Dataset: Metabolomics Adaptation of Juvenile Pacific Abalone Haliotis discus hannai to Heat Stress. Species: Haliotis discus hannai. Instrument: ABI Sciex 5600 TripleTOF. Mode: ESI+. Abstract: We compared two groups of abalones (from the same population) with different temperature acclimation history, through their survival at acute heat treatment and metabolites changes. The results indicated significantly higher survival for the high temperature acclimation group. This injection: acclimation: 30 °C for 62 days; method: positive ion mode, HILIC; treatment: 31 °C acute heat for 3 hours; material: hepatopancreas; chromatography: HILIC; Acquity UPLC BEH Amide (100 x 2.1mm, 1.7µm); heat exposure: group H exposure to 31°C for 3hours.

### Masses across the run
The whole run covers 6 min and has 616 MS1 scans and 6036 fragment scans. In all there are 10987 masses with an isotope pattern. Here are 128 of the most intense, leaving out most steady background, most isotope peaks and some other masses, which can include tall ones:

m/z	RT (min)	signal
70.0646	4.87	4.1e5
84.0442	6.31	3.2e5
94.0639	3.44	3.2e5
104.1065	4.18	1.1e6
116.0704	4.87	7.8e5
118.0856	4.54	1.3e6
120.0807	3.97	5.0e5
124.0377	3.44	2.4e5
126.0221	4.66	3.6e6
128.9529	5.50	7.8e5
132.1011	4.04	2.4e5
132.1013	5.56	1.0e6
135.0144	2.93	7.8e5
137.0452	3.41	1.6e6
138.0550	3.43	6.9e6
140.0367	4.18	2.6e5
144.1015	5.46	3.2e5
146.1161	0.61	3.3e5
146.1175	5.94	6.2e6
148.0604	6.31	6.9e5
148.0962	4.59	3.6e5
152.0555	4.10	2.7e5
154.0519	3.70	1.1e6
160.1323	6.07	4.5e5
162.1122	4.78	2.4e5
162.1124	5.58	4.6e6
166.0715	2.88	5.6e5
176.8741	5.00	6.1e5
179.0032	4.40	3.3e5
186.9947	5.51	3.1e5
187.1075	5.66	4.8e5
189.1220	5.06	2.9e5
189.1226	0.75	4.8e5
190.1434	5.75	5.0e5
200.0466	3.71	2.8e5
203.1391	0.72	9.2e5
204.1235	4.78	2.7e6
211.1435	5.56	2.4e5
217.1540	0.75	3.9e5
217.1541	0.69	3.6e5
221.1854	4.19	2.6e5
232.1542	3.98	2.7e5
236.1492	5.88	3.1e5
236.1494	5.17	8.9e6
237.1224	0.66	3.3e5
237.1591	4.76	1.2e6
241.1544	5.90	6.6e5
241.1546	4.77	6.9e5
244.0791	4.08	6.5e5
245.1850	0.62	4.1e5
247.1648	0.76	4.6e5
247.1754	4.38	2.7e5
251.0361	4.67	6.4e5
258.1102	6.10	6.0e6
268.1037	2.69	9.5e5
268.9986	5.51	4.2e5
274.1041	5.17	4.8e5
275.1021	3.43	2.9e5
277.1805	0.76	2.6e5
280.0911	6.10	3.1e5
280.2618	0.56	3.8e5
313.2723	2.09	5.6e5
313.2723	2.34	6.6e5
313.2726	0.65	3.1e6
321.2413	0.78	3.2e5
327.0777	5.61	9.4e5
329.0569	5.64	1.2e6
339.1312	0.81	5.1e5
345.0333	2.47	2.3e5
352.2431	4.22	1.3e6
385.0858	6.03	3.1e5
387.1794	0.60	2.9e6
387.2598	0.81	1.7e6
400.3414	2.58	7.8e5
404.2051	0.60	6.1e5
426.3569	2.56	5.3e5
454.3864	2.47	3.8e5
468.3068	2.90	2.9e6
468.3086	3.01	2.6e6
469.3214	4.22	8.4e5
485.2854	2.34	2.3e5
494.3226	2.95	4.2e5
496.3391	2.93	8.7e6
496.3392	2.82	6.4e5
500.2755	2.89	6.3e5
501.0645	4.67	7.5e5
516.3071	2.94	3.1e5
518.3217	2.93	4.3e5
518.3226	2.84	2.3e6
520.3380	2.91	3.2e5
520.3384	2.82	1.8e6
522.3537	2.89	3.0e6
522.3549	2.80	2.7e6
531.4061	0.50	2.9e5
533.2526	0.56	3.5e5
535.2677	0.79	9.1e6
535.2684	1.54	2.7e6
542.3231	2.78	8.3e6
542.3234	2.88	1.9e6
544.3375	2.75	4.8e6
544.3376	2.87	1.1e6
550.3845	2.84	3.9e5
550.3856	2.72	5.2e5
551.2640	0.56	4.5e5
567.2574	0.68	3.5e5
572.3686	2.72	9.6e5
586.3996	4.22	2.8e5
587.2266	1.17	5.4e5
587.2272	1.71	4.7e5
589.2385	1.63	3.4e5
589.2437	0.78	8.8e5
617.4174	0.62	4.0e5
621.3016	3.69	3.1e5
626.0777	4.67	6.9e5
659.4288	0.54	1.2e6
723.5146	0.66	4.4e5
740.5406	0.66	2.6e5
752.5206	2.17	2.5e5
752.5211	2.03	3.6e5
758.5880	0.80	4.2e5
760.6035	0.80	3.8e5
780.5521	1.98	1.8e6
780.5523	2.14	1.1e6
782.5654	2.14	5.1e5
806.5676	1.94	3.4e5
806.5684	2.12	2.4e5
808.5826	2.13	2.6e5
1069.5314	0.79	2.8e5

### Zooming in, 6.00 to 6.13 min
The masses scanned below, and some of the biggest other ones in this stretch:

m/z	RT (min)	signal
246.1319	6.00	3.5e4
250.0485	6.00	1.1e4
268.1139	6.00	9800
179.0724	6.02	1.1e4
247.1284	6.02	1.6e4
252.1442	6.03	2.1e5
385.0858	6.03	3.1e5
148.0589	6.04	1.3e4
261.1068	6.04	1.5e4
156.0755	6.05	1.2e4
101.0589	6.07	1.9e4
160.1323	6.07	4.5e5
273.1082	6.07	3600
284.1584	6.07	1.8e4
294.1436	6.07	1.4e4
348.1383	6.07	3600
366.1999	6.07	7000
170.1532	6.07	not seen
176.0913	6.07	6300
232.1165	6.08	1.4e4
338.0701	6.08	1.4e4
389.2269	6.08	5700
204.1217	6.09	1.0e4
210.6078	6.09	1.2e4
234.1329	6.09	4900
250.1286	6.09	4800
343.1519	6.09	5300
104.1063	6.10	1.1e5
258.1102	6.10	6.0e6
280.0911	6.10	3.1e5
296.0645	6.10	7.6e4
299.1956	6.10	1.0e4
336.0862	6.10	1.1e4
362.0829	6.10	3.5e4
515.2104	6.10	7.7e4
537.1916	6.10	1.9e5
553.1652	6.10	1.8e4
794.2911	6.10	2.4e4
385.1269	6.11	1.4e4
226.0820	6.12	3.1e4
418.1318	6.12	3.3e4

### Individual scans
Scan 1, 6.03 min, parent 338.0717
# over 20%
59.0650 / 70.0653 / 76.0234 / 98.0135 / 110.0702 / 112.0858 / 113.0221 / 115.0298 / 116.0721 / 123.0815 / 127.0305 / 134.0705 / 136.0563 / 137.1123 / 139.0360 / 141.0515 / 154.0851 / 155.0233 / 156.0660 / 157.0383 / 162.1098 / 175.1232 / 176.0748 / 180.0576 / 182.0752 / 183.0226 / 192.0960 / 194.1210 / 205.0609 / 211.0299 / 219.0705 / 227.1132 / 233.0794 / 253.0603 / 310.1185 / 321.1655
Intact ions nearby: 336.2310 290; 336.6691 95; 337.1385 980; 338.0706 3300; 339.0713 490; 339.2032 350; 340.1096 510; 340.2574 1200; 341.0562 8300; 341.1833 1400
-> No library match. Formula: undetermined. Fragments with one fitting formula: 116.0721 C5H10NO2+, 70.0653 C4H8N+.

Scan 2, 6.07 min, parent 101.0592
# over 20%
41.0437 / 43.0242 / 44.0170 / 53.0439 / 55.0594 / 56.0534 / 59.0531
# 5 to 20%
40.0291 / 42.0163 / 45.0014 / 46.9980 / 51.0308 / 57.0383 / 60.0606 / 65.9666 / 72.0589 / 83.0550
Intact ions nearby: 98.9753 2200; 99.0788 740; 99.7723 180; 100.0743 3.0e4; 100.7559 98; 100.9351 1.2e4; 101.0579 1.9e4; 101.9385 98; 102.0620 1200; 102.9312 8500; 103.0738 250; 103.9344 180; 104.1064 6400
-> C5H9O2+; most likely C5H8O2 as [M+H]+. No structure assigned. Much of the strong signal is not assigned to this ion.

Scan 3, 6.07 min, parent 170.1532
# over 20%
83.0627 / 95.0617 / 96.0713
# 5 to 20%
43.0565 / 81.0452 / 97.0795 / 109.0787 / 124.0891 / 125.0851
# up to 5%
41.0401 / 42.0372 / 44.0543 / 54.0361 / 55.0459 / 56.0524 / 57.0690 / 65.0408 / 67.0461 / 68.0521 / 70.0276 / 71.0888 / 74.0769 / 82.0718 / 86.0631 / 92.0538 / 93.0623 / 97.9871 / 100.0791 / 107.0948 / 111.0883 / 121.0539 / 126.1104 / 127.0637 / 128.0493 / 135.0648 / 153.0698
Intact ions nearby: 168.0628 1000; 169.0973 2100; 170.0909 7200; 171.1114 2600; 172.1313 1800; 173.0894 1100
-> Best ion formula, uncertain: C10H20NO+. Much of the strong signal is not assigned to this ion.

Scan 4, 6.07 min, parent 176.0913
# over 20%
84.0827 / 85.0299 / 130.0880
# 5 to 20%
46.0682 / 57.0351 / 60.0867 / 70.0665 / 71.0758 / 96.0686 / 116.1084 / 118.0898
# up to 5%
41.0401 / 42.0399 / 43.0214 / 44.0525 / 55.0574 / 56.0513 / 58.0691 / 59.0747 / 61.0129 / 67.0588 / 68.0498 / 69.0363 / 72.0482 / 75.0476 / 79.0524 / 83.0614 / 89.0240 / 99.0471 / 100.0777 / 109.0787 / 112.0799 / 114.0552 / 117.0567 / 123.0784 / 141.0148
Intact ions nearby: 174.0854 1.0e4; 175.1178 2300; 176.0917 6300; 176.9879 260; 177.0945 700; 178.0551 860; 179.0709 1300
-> C7H14NO4+; most likely C7H13NO4 as [M+H]+. No structure assigned. (p = 0.92).
Assigned peaks:
- 57.0351 = C3H5O+
- 70.0665 = C4H8N+
- 84.0827 = C5H10N+ (C2H4O4 lost)
- 85.0299 = C4H5O2+ (C3H9NO2 lost)
- 89.0240 = C3H5O3+ (C4H9NO lost)
- 117.0567 = C5H9O3+ (C2H5NO lost)
- 130.0880 = C6H12NO2+ (CH2O2 lost)

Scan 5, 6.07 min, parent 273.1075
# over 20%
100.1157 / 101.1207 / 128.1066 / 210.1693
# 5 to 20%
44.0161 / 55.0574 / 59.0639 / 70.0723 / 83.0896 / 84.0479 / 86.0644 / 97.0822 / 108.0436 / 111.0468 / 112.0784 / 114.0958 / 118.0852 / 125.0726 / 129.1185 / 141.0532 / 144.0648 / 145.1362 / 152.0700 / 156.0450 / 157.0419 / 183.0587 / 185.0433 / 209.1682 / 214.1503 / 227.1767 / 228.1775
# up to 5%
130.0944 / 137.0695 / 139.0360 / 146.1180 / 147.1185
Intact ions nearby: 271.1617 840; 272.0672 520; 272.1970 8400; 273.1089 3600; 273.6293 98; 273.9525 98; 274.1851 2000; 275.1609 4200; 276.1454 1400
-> Best ion formula, uncertain: C11H17N2O6+. This ion alone may not settle the call. Much of the strong signal is not assigned to this ion.

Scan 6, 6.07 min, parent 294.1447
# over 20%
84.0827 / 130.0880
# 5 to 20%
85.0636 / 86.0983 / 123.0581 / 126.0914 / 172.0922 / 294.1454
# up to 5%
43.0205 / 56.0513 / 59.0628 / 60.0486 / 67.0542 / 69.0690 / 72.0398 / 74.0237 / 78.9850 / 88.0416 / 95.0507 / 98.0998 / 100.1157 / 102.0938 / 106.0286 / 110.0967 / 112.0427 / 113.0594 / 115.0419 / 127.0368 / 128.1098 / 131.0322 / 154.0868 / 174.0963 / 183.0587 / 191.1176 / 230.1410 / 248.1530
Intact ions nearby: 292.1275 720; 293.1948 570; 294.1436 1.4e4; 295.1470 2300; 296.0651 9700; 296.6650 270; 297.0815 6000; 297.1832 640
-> C14H20N3O4+; most likely C14H20N3O4 as [M]+. No structure assigned. (p = 0.82). Class: Carboxylic acids and derivatives.
Assigned peaks:
- 84.0827 = C5H10N+
- 86.0983 = C5H12N+
- 126.0914 = C7H12NO+
- 130.0880 = C6H12NO2+
- 294.1454 = C14H20N3O4+ (precursor)
Candidates for C14H20N3O4 [M]+, with the chance of each:
- 16% CC(=O)NC(CCCC[n+]1cccc(C(N)=O)c1)C(=O)O (in silico)
- 84% something else

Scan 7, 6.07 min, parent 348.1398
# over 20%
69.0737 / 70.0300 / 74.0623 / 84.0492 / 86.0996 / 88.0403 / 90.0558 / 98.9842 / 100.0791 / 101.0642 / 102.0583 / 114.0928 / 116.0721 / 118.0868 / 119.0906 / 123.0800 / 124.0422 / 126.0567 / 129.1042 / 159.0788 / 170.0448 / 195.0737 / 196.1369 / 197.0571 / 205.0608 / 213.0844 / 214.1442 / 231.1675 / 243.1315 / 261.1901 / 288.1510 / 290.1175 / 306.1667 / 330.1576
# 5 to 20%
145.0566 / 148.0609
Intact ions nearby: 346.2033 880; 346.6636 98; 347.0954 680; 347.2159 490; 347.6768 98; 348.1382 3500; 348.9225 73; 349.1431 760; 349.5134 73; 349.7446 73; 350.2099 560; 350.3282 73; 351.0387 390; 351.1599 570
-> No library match. Formula: undetermined. Fragments with one fitting formula: 118.0868 C5H12NO2+, 116.0721 C5H10NO2+, 90.0558 C3H8NO2+, 88.0403 C3H6NO2+, 70.0300 C3H4NO+.

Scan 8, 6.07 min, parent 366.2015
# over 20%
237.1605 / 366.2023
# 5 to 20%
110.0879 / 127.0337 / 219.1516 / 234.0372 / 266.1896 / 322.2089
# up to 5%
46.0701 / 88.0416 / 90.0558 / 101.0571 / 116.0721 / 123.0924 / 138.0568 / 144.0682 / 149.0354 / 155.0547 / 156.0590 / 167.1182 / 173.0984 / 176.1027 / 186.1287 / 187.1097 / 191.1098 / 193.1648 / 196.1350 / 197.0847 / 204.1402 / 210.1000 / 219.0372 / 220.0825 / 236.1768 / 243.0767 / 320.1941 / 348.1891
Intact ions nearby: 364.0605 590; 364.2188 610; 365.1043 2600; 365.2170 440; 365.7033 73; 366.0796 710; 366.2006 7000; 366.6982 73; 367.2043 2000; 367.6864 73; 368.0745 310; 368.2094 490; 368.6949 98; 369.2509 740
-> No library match. Formula: undetermined. Precursor loses C5H7NO3 to 237.1605. Fragments with one fitting formula: 116.0721 C5H10NO2+, 90.0558 C3H8NO2+, 88.0416 C3H6NO2+.

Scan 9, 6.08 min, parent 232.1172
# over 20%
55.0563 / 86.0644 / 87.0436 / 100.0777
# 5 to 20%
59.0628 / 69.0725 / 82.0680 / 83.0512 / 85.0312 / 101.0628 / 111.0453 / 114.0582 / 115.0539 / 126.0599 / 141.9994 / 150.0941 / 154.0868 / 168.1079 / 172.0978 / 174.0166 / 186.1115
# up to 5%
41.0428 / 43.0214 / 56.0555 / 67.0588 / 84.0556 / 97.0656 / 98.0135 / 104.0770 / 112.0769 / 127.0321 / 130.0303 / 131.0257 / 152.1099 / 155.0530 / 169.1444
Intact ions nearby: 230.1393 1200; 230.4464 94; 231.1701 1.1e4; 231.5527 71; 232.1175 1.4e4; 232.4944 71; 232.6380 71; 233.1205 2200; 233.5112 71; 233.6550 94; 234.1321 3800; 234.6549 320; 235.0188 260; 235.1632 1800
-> C10H18NO5+; most likely C10H17NO5 as [M+H]+. No structure assigned. Much of the strong signal is not assigned to this ion.

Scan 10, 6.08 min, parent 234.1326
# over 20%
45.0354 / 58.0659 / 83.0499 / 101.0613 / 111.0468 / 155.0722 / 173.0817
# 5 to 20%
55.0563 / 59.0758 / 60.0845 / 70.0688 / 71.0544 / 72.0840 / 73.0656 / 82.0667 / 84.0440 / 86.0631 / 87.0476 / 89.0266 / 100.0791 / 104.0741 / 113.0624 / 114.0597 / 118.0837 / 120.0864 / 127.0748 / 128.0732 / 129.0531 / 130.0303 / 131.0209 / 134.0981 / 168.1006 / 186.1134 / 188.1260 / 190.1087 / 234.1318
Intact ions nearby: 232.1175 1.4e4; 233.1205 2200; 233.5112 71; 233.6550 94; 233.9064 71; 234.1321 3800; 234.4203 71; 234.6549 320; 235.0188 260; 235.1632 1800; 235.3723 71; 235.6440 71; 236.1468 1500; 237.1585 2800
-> Best ion formula, uncertain: C10H20NO5+. The call may need more than this one scan. (p = 0.80).
Assigned peaks:
- 45.0354 = C2H5O+
- 73.0656 = C4H9O+
- 83.0499 = C5H7O+
- 101.0613 = C5H9O2+
- 127.0748 = C7H11O2+
- 155.0722 = C8H11O3+
- 173.0817 = C8H13O4+ (C2H7NO lost)
- 186.1134 = C9H16NO3+ (CH4O2 lost)
- 190.1087 = C8H16NO4+ (C2H4O lost)

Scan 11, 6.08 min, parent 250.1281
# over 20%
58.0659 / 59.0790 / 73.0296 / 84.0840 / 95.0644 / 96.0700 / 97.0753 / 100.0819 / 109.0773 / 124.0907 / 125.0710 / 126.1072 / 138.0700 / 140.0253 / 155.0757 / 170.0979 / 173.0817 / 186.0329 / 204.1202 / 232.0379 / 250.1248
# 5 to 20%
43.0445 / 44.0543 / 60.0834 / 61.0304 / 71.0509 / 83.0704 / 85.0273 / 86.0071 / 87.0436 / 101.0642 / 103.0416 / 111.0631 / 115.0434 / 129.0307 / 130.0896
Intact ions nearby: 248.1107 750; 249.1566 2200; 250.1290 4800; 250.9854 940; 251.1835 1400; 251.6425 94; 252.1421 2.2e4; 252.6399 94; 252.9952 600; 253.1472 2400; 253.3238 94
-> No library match. Formula: undetermined. Fragments with one fitting formula: 109.0773 C6H9N2+, 87.0436 C4H7O2+, 73.0296 C3H5O2+, 71.0509 C4H7O+, 61.0304 C2H5O2+, 58.0659 C3H8N+.

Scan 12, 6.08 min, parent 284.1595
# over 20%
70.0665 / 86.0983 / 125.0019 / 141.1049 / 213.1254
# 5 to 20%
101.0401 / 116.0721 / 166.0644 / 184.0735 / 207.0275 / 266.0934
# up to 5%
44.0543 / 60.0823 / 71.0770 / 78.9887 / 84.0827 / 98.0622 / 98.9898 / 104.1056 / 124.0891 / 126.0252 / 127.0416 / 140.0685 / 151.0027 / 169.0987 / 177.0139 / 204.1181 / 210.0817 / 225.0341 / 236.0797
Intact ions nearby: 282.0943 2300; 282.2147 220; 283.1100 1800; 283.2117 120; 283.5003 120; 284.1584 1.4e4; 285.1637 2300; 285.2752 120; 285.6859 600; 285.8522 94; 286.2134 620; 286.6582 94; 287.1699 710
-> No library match. Tentative formulas, best first: C13H22N3O4+, score 0.62. If right, neutral C13H21N3O4, [M+H]+. Assuming C13H22N3O4+: assigned product ions: 213.1254 C10H17N2O3+, 141.1049 C7H13N2O+, 116.0721 C5H10NO2+, 101.0401 C8H5+, 86.0983 C5H12N+, 70.0665 C4H8N+.

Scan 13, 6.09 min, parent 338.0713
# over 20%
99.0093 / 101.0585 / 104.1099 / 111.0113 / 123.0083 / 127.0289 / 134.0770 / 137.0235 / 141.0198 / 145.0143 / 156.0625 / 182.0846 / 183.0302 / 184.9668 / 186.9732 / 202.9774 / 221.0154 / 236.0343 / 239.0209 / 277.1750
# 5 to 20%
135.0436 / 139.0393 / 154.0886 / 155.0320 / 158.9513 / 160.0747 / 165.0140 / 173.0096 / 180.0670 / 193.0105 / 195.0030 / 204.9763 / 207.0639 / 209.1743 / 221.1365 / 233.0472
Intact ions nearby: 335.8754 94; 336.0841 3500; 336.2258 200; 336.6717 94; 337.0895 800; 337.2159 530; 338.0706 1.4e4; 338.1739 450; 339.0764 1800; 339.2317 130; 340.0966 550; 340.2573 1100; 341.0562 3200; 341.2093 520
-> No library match. Formula: undetermined. Fragments with one fitting formula: 154.0886 C8H12NO2+, 99.0093 C4H3O3+.

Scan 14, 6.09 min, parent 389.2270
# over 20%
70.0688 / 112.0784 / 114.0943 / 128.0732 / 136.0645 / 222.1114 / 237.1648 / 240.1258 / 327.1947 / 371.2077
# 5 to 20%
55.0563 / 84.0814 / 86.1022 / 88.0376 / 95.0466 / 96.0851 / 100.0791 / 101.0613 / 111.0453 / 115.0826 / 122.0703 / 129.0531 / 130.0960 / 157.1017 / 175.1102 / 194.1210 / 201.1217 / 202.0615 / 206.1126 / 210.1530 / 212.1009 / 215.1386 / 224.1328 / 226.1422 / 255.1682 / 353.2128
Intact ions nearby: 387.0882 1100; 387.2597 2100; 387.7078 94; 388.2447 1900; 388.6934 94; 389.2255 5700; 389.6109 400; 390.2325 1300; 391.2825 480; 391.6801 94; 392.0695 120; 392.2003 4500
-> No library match. Formula: undetermined. Fragments with one fitting formula: 128.0732 C6H10NO2+, 84.0814 C5H10N+.

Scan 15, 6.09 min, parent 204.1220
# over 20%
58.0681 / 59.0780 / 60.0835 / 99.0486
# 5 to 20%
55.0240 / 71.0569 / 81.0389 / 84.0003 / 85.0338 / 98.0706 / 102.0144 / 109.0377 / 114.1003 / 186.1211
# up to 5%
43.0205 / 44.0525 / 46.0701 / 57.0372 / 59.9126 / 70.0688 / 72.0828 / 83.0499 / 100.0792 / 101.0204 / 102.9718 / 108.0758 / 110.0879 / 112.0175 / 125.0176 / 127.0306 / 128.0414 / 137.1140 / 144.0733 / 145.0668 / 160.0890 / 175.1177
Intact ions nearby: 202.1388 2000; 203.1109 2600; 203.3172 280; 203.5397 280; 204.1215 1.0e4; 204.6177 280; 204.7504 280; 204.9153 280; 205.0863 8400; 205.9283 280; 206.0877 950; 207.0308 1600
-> Best ion formula, uncertain: C9H18NO4+. Much of the strong signal is not assigned to this ion.

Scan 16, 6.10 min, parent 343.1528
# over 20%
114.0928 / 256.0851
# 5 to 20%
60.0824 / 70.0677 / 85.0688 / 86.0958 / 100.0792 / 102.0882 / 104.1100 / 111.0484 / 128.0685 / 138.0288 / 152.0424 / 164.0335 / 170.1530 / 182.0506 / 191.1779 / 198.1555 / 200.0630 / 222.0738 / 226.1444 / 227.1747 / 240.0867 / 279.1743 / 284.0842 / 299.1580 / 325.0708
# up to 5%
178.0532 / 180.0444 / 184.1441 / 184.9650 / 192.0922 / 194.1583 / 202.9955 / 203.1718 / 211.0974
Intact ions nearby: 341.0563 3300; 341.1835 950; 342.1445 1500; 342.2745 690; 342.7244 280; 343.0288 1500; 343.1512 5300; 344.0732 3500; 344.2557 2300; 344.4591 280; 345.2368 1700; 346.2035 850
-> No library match. Formula: undetermined. Precursor loses C3H9N to 284.0842. Fragments with one fitting formula: 86.0958 C5H12N+, 60.0824 C3H10N+.

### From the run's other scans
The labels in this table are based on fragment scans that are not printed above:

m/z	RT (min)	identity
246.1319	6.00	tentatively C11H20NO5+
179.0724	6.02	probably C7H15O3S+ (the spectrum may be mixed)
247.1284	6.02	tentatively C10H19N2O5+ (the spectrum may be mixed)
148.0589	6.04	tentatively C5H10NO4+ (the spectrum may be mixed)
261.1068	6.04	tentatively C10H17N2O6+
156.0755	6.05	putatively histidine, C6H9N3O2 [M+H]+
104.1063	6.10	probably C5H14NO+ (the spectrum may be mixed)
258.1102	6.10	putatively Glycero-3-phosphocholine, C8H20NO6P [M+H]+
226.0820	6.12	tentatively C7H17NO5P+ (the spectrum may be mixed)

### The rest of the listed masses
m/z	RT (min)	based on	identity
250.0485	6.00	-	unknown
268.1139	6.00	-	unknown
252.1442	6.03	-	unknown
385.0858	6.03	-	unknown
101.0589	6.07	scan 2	probably C5H8O2 [M+H]+ (the spectrum may be mixed)
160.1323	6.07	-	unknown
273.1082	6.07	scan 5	tentatively C11H17N2O6+ (the spectrum may be mixed)
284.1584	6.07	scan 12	unknown
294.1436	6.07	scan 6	probably C14H20N3O4 [M]+
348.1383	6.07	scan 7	unknown
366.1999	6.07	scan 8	unknown
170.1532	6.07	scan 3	tentatively C10H20NO+ (the spectrum may be mixed) (not in the survey scan, so doubtful)
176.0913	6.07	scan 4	probably C7H13NO4 [M+H]+
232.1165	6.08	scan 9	probably C10H17NO5 [M+H]+ (the spectrum may be mixed)
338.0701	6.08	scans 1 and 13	unknown
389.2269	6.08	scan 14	unknown
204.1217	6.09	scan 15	tentatively C9H18NO4+ (the spectrum may be mixed)
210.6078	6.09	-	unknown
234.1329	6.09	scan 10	tentatively C10H20NO5+
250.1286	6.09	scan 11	unknown
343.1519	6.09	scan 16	unknown
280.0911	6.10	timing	probably [M+Na]+ of the molecule that gives 258.1102 (putatively Glycero-3-phosphocholine)
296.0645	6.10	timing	probably [M+K]+ of the molecule that gives 258.1102 (putatively Glycero-3-phosphocholine)
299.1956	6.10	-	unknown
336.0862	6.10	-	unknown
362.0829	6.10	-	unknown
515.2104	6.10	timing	probably [2M+H]+ of the molecule that gives 258.1102 (putatively Glycero-3-phosphocholine)
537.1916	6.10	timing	probably [2M+Na]+ of the molecule that gives 258.1102 (putatively Glycero-3-phosphocholine)
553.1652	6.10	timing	probably [2M+K]+ of the molecule that gives 258.1102 (putatively Glycero-3-phosphocholine)
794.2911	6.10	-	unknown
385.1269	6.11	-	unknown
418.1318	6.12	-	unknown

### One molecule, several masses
- At 6.10 min, 6 masses probably come from one molecule, putatively Glycero-3-phosphocholine (C8H20NO6P): 258.1102 [M+H]+, 280.0911 [M+Na]+, 296.0645 [M+K]+, 515.2104 [2M+H]+, 537.1916 [2M+Na]+ and 553.1652 [2M+K]+.